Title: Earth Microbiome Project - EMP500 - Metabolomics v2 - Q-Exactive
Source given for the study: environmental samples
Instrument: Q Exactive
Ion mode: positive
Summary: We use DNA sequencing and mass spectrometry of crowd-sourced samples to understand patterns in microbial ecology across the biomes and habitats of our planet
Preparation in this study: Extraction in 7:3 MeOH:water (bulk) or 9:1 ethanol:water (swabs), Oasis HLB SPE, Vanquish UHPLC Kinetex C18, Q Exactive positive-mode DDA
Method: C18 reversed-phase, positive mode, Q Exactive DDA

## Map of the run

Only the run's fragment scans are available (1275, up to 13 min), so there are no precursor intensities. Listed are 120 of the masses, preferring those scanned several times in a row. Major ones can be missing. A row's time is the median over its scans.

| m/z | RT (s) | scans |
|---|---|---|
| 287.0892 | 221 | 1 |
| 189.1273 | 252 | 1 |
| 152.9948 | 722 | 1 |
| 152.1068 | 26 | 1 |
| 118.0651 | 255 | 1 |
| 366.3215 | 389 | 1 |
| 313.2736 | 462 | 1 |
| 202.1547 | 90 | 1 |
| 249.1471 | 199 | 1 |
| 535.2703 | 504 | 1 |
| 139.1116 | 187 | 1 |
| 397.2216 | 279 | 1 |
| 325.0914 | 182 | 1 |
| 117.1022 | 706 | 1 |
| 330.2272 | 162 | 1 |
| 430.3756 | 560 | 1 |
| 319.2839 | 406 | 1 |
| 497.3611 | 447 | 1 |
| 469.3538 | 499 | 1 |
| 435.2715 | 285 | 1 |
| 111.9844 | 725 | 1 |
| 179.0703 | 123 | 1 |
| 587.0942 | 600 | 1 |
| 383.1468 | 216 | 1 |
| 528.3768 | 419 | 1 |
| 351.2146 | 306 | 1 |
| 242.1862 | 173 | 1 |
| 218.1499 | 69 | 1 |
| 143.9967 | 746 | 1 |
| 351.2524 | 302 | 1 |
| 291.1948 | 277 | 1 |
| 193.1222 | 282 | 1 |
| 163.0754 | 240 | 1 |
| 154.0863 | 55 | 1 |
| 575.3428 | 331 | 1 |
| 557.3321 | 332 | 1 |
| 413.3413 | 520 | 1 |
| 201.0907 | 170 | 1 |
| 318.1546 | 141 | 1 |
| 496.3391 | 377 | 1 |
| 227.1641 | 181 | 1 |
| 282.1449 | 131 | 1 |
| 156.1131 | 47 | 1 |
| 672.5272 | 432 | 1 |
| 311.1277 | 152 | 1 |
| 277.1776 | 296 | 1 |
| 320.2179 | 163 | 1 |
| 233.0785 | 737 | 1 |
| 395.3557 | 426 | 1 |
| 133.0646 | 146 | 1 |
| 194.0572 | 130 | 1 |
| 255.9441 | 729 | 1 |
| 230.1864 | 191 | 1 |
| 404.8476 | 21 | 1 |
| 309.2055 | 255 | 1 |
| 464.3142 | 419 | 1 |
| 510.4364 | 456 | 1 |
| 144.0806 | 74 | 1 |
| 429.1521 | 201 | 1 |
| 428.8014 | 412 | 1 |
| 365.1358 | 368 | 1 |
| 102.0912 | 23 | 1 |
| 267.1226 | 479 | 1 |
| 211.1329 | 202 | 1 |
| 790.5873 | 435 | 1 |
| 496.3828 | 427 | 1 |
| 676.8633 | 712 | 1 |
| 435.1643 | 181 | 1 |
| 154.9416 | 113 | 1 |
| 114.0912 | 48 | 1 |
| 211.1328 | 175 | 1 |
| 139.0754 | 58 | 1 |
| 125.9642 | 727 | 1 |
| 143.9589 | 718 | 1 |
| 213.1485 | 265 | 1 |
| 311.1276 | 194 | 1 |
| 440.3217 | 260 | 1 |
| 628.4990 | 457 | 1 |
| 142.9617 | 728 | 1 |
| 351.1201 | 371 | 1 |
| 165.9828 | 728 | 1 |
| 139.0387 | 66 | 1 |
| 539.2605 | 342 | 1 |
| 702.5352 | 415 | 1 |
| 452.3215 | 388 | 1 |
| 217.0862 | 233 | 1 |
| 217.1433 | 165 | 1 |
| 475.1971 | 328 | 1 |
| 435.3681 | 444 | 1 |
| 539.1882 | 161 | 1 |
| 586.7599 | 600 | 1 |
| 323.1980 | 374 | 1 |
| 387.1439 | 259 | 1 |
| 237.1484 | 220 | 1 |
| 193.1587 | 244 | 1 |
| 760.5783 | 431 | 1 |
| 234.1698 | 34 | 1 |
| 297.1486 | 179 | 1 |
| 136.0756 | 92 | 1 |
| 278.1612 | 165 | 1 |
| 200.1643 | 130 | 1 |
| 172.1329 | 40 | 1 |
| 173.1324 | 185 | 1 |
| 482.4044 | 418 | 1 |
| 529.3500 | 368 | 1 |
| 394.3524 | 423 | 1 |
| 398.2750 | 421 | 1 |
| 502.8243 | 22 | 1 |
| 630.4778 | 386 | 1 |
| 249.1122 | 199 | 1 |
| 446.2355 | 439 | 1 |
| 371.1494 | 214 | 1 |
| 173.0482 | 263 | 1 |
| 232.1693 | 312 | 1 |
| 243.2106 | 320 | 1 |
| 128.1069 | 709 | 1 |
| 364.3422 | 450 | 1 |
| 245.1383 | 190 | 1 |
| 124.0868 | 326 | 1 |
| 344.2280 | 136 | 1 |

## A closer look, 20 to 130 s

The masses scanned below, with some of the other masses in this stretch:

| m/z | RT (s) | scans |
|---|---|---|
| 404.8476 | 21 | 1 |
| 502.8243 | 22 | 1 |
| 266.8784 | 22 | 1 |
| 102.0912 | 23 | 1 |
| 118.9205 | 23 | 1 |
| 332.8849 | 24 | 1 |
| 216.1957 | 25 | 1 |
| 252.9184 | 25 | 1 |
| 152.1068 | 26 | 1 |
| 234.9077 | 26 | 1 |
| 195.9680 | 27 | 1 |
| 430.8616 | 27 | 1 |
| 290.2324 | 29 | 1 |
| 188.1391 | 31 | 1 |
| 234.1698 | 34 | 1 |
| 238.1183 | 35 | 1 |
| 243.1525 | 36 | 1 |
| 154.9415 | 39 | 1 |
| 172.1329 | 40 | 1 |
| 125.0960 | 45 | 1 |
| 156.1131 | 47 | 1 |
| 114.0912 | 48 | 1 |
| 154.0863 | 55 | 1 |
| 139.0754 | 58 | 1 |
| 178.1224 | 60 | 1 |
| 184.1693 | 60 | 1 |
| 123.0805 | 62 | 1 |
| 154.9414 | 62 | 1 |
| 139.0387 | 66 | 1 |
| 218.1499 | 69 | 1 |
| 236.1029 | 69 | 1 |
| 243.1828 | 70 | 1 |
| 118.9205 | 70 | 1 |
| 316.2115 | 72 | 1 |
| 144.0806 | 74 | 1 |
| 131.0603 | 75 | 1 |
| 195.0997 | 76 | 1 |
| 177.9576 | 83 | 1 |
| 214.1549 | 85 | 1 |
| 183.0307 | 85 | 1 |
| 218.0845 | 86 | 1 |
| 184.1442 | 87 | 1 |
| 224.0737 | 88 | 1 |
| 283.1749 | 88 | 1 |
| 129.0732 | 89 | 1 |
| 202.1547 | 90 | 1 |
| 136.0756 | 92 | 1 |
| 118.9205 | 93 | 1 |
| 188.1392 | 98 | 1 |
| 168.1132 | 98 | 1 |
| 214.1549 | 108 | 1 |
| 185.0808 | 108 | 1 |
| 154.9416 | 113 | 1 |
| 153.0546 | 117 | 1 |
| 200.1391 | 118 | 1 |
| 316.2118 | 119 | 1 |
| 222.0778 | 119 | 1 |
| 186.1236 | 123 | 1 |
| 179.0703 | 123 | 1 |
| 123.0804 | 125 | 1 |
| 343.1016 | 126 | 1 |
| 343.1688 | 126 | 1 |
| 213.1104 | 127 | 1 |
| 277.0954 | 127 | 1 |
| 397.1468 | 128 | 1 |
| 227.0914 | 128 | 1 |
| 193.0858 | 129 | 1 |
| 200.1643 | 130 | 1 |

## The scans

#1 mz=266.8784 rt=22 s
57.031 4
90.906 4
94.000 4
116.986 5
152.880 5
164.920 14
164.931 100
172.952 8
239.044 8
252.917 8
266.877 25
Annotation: Reads as inorganic or metal-containing ion.

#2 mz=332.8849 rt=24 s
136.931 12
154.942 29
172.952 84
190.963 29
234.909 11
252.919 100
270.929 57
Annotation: Reads as inorganic or metal-containing ion.

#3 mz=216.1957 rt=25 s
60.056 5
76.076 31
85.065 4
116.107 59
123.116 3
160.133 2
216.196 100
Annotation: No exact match. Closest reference: 4-Hydroxy-1-(2-hydroxyethyl)-2,2,6,6-tetramethylpiperidine, CC1(C)CC(O)CC(C)(C)N1CCO ([M+H]+ 202.1802), shifted by +14.0157 (+CH2). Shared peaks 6, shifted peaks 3. So [M+H]+ of C12H25NO2. Treat the relationship as a lead only.
Peak assignments: m/z 76.076 C3H10NO+ (loss of C9H16O); m/z 85.065 C5H9O+ (loss of C7H17NO); m/z 116.107 C6H14NO+ (loss of C6H12O); m/z 123.116 C9H15+; m/z 216.196 precursor

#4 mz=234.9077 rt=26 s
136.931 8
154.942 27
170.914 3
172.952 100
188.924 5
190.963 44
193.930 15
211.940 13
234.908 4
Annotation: Reads as inorganic or metal-containing ion.

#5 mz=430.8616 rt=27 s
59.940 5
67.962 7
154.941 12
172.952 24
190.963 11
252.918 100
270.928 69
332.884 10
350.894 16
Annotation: Reads as inorganic or metal-containing ion.

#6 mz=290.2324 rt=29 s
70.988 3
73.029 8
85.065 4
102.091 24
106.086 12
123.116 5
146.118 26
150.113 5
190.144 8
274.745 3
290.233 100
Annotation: Composition C15H32NO4+; not identified further.
Peak assignments: m/z 73.029 C3H5O2+; m/z 85.065 C5H9O+; m/z 102.091 C5H12NO+ (loss of C10H20O3); m/z 106.086 C4H12NO2+ (loss of C11H20O2); m/z 123.116 C9H15+; m/z 146.118 C7H16NO2+ (loss of C8H16O2); m/z 150.113 C6H16NO3+ (loss of C9H16O); m/z 190.144 C9H20NO3+ (loss of C6H12O); m/z 290.233 precursor

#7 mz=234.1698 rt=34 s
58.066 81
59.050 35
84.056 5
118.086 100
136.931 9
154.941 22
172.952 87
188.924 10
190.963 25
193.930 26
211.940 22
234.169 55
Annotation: C11H24NO4+; most likely C11H23NO4 as [M+H]+. No structure assigned.
Peak assignments: m/z 58.066 C3H8N+ (loss of C8H16O4); m/z 59.050 C3H7O+ (loss of C8H17NO3); m/z 118.086 C5H12NO2+ (loss of C6H12O2); m/z 234.169 precursor

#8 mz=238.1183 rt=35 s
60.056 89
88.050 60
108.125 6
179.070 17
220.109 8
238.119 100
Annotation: C11H16N3O3+; most likely C11H15N3O3 as [M+H]+. No structure assigned.
Peak assignments: m/z 179.070 C10H11O3+ (loss of CH5N3); m/z 238.119 precursor

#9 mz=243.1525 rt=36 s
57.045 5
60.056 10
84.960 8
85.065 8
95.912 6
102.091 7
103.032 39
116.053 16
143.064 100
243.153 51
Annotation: C12H23N2OS+; most likely C12H22N2OS as [M+H]+. No structure assigned.
Peak assignments: m/z 57.045 C2H5N2+ (loss of C10H18OS); m/z 85.065 C5H9O+ (loss of C7H14N2S); m/z 102.091 C5H12NO+ (loss of C7H11NS); m/z 103.032 C3H7N2S+ (loss of C9H16O); m/z 116.053 C5H10NS+ (loss of C7H13NO); m/z 143.064 C6H11N2S+ (loss of C6H12O); m/z 243.153 precursor
Ranked candidates for C12H22N2OS [M+H]+: CC1(C)CC(O)CC(C)(C)N1C1=NCCS1 (in silico) (0.11); none of these (0.89)

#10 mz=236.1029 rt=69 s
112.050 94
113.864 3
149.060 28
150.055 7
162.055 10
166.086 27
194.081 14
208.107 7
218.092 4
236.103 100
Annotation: C11H14N3O3+; most likely C11H13N3O3 as [M+H]+. No structure assigned.
Peak assignments: m/z 112.050 C4H6N3O+ (loss of C7H8O2); m/z 149.060 C9H9O2+ (loss of C2H5N3O); m/z 150.055 C8H8NO2+ (loss of C3H6N2O); m/z 162.055 C9H8NO2+ (loss of C2H6N2O); m/z 166.086 C9H12NO2+ (loss of C2H2N2O); m/z 194.081 C10H12NO3+ (loss of CH2N2); m/z 208.107 C10H14N3O2+ (loss of CO); m/z 236.103 precursor

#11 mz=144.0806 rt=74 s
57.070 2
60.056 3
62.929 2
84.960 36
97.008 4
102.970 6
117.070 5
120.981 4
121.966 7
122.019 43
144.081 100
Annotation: Composition C10H10N+; not identified further. A better scan would help confirm this.

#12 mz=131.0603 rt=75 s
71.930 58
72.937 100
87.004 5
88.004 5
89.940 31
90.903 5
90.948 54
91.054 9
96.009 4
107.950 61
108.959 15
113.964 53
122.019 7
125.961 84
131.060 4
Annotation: Ion formula probably C8H7N2+. May be an in-source fragment. Much of the strong signal is not assigned to this ion.

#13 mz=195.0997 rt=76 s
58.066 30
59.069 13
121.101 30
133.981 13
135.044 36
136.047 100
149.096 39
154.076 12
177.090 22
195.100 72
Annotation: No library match. No confident formula. Small ions: 121.101 C9H13+, 58.066 C3H8N+.

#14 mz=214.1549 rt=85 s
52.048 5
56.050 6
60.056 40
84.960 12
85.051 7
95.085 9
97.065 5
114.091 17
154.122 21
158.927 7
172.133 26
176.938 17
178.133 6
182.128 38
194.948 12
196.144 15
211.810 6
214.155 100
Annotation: Composition C10H20N3O2+; not identified further.
Peak assignments: m/z 56.050 C3H6N+ (loss of C7H14N2O2); m/z 95.085 C7H11+ (loss of C3H9N3O2); m/z 97.065 C6H9O+ (loss of C4H11N3O); m/z 114.091 C6H12NO+ (loss of C4H8N2O); m/z 154.122 C9H16NO+ (loss of CH4N2O); m/z 172.133 C9H18NO2+ (loss of CH2N2); m/z 178.133 C10H16N3+ (loss of 2 H2O); m/z 182.128 C9H16N3O+ (loss of CH4O); m/z 196.144 C10H18N3O+ (loss of H2O); m/z 214.155 precursor

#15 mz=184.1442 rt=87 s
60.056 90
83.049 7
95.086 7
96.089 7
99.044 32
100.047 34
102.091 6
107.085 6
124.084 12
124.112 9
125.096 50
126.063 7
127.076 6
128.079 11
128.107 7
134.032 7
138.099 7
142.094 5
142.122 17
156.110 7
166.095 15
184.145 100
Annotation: Composition C9H18N3O+; not identified further. Another ion of the same compound would help confirm this.
Peak assignments: m/z 83.049 C5H7O+ (loss of C4H11N3); m/z 95.086 C7H11+ (loss of C2H7N3O); m/z 102.091 C5H12NO+ (loss of C4H6N2); m/z 107.085 C8H11+ (loss of CH7N3O); m/z 124.112 C8H14N+ (loss of CH4N2O); m/z 125.096 C8H13O+ (loss of CH5N3); m/z 128.107 C7H14NO+ (loss of C2H4N2); m/z 142.122 C8H16NO+ (loss of CH2N2); m/z 184.145 precursor

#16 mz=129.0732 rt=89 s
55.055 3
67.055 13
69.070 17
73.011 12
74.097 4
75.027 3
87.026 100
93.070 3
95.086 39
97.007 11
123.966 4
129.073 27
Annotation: Composition C7H13S+; not identified further.
Peak assignments: m/z 67.055 C5H7+ (loss of C2H6S); m/z 69.070 C5H9+ (loss of C2H4S); m/z 73.011 C3H5S+ (loss of C4H8); m/z 87.026 C4H7S+ (loss of C3H6); m/z 95.086 C7H11+ (loss of H2S); m/z 129.073 precursor

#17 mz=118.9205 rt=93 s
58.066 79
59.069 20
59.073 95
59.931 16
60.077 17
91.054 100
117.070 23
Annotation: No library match. No confident formula.

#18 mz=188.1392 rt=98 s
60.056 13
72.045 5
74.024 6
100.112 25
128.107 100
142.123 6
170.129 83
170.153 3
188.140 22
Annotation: C8H18N3O2+; most likely C8H17N3O2 as [M+H]+. No structure assigned.
Peak assignments: m/z 72.045 C3H6NO+ (loss of C5H12N2O); m/z 74.024 C2H4NO2+ (loss of C6H14N2); m/z 100.112 C6H14N+ (loss of C2H4N2O2); m/z 128.107 C7H14NO+ (loss of CH4N2O); m/z 170.129 C8H16N3O+ (loss of H2O); m/z 188.140 precursor
Ranked candidates for C8H17N3O2 [M+H]+: 2-(diaminomethylideneamino)heptanoic acid, CCCCCC(N=C(N)N)C(=O)O (0.19); 5-(diaminomethylideneamino)-2-ethylpentanoic acid, CCC(CCCN=C(N)N)C(=O)O (0.03); none of these (0.78)

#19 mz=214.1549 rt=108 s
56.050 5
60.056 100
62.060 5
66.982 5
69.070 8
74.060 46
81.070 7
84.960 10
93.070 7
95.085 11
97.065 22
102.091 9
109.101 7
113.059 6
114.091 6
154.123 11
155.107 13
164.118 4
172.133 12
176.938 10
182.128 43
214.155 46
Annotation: Composition C10H20N3O2+; not identified further.
Peak assignments: m/z 56.050 C3H6N+ (loss of C7H14N2O2); m/z 69.070 C5H9+ (loss of C5H11N3O2); m/z 74.060 C3H8NO+ (loss of C7H12N2O); m/z 81.070 C6H9+ (loss of C4H11N3O2); m/z 93.070 C7H9+ (loss of C3H11N3O2); m/z 95.085 C7H11+ (loss of C3H9N3O2); m/z 97.065 C6H9O+ (loss of C4H11N3O); m/z 102.091 C5H12NO+ (loss of C5H8N2O); m/z 109.101 C8H13+ (loss of C2H7N3O2); m/z 113.059 C6H9O2+ (loss of C4H11N3); m/z 114.091 C6H12NO+ (loss of C4H8N2O); m/z 154.123 C9H16NO+ (loss of CH4N2O); m/z 155.107 C9H15O2+ (loss of CH5N3); m/z 164.118 C9H14N3+; m/z 172.133 C9H18NO2+ (loss of CH2N2); m/z 182.128 C9H16N3O+ (loss of CH4O); m/z 214.155 precursor
Ranked candidates for C10H19N3O2 [M+H]+: 2-(4-acetyl-6-oxoheptyl)guanidine, CC(=O)CC(CCCN=C(N)N)C(C)=O (0.14); none of these (0.86)

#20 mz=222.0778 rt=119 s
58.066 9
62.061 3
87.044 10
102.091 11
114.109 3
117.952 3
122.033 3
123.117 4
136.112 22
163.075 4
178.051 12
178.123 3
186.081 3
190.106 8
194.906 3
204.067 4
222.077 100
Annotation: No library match. No confident formula. Losses from the precursor: H2O to 204.067. Small ions: 102.091 C5H12NO+, 87.044 C4H7O2+, 58.066 C3H8N+.

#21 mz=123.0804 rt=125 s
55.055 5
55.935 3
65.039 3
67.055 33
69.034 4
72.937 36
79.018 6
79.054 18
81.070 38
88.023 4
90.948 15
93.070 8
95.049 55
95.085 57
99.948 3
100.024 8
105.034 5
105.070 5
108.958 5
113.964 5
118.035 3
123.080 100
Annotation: Composition C8H11O+; not identified further.
Peak assignments: m/z 55.055 C4H7+ (loss of C4H4O); m/z 65.039 C5H5+ (loss of C3H6O); m/z 67.055 C5H7+ (loss of C3H4O); m/z 69.034 C4H5O+ (loss of C4H6); m/z 79.018 C5H3O+ (loss of C3H8); m/z 79.054 C6H7+ (loss of C2H4O); m/z 81.070 C6H9+ (loss of C2H2O); m/z 93.070 C7H9+ (loss of CH2O); m/z 95.049 C6H7O+ (loss of C2H4); m/z 95.085 C7H11+ (loss of CO); m/z 105.070 C8H9+ (loss of H2O); m/z 123.080 precursor

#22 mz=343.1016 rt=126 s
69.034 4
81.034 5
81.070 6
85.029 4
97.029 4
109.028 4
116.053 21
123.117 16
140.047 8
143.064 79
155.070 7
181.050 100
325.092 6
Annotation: [M+H-H2O]+ of C15H20O10; a weak lead is COc1cc(C(=O)OCC2OC(O)C(O)C(O)C2O)cc(OC)c1O or something close to it.
Peak assignments: m/z 69.034 C4H5O+; m/z 81.034 C5H5O+; m/z 81.070 C6H9+; m/z 97.029 C5H5O2+; m/z 109.028 C6H5O2+; m/z 123.117 C9H15+; m/z 155.070 C8H11O3+ (loss of C7H8O6); m/z 181.050 C9H9O4+ (loss of C6H10O5); m/z 325.092 C15H17O8+ (loss of H2O)
Ranked candidates for C15H20O10 [M+H-H2O]+: COc1cc(C(=O)OCC2OC(O)C(O)C(O)C2O)cc(OC)c1O (0.39); Benzoic acid + 1O, 2MeO, O-Hex, COc1cc(C(=O)OC2OC(CO)C(O)C(O)C2O)cc(OC)c1O (0.05); COc1cc(C(=O)OCC(O)C(O)C(O)C(O)C=O)cc(OC)c1O (in silico) (0.03); none of these (0.53)

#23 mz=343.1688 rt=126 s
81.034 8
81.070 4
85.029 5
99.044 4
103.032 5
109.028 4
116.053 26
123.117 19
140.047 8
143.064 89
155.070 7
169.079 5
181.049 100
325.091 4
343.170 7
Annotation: Ion formula probably C16H27N2O4S+. Another ion of the same compound would help confirm this.
Peak assignments: m/z 81.034 C5H5O+; m/z 85.029 C4H5O2+; m/z 103.032 C3H7N2S+; m/z 116.053 C5H10NS+; m/z 123.117 C9H15+; m/z 143.064 C6H11N2S+; m/z 155.070 C8H11O3+ (loss of C8H16N2OS); m/z 169.079 C8H13N2S+ (loss of C8H14O4); m/z 181.049 C9H9O4+ (loss of C7H18N2S); m/z 343.170 precursor

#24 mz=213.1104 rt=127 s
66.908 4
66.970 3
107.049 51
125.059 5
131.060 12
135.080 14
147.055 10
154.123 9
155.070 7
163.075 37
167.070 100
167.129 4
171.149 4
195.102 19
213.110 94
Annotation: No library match. No confident formula. Small ions: 167.070 C9H11O3+, 155.070 C8H11O3+, 135.080 C9H11O+, 131.060 C8H7N2+, 107.049 C7H7O+.

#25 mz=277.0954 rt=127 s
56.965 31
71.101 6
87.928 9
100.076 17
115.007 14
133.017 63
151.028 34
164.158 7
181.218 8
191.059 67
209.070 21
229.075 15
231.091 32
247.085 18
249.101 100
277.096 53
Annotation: Reads as calcium adduct ion (CaC10H21O6+).

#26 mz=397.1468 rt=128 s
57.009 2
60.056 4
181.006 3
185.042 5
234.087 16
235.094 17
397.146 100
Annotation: [M+Na]+ of C17H26O9; a weak lead is Dihydrosyringin, COc1cc(CCCO)cc(OC)c1OC1OC(CO)C(O)C(O)C1O or something close to it.
Peak assignments: m/z 185.042 C6H10NaO5+; m/z 234.087 C11H15NaO4+•; m/z 235.094 C11H16NaO4+ (loss of C6H10O5); m/z 397.146 precursor

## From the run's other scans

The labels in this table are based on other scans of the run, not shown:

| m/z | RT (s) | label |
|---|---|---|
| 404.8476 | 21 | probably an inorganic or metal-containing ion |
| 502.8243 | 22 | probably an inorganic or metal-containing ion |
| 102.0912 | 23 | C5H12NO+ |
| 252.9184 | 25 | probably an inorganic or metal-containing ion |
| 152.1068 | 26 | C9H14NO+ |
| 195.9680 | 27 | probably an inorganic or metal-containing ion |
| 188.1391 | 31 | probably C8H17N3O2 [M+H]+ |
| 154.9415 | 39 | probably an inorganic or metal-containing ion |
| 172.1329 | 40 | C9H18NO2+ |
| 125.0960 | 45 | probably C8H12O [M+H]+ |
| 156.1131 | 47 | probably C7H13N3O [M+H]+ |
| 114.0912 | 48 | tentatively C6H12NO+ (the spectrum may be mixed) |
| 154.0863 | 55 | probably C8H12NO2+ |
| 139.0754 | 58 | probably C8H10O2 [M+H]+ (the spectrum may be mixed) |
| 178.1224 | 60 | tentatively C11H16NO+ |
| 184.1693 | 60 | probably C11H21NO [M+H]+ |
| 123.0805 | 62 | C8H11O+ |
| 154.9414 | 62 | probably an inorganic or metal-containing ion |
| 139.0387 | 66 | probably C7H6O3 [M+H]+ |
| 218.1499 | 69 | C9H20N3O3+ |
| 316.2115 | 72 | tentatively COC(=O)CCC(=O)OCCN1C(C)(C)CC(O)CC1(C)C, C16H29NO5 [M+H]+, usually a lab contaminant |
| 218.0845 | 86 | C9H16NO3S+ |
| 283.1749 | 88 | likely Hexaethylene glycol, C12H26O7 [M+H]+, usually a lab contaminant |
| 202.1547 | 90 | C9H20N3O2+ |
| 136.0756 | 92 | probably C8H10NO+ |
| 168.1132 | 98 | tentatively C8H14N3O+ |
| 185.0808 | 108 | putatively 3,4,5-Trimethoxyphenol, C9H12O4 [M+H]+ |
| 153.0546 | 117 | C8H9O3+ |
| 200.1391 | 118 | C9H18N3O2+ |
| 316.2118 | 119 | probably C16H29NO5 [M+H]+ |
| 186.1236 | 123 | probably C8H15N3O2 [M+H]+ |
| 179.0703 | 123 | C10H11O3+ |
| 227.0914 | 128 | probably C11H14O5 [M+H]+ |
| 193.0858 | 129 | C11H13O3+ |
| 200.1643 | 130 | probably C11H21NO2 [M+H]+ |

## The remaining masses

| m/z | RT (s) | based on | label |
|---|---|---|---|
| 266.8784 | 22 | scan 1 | probably an inorganic or metal-containing ion |
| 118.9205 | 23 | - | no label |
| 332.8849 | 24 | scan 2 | probably an inorganic or metal-containing ion |
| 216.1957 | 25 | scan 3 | probably C12H25NO2 [M+H]+ |
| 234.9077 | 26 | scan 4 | probably an inorganic or metal-containing ion |
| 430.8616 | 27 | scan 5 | probably an inorganic or metal-containing ion |
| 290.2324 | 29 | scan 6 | C15H32NO4+ |
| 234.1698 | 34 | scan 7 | probably C11H23NO4 [M+H]+ |
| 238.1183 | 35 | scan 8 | probably C11H15N3O3 [M+H]+ |
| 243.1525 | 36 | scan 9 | probably C12H22N2OS [M+H]+ |
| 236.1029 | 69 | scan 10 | probably C11H13N3O3 [M+H]+ |
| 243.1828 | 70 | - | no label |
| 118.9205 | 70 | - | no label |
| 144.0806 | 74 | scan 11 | probably C10H10N+ |
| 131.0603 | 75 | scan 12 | tentatively C8H7N2+ (the spectrum may be mixed) |
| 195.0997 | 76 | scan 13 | no label |
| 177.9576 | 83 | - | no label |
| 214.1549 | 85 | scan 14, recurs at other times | C10H20N3O2+ (perhaps background, or a peak's tail) |
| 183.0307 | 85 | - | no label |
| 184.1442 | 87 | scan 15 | probably C9H18N3O+ |
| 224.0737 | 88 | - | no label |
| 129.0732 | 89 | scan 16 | C7H13S+ |
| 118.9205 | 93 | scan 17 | no label |
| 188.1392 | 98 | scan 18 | probably C8H17N3O2 [M+H]+ |
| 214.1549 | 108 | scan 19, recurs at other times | C10H20N3O2+ (perhaps background, or a peak's tail) |
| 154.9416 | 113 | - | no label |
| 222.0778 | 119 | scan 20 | no label |
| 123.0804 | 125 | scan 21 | C8H11O+ |
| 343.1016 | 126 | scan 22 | tentatively COc1cc(C(=O)OCC2OC(O)C(O)C(O)C2O)cc(OC)c1O or an isomer, C15H20O10 [M+H-H2O]+ |
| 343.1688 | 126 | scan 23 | tentatively C16H27N2O4S+ |
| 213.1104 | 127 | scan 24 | no label |
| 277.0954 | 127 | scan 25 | probably a calcium adduct ion |
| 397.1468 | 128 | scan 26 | tentatively Dihydrosyringin or an isomer, C17H26O9 [M+Na]+ |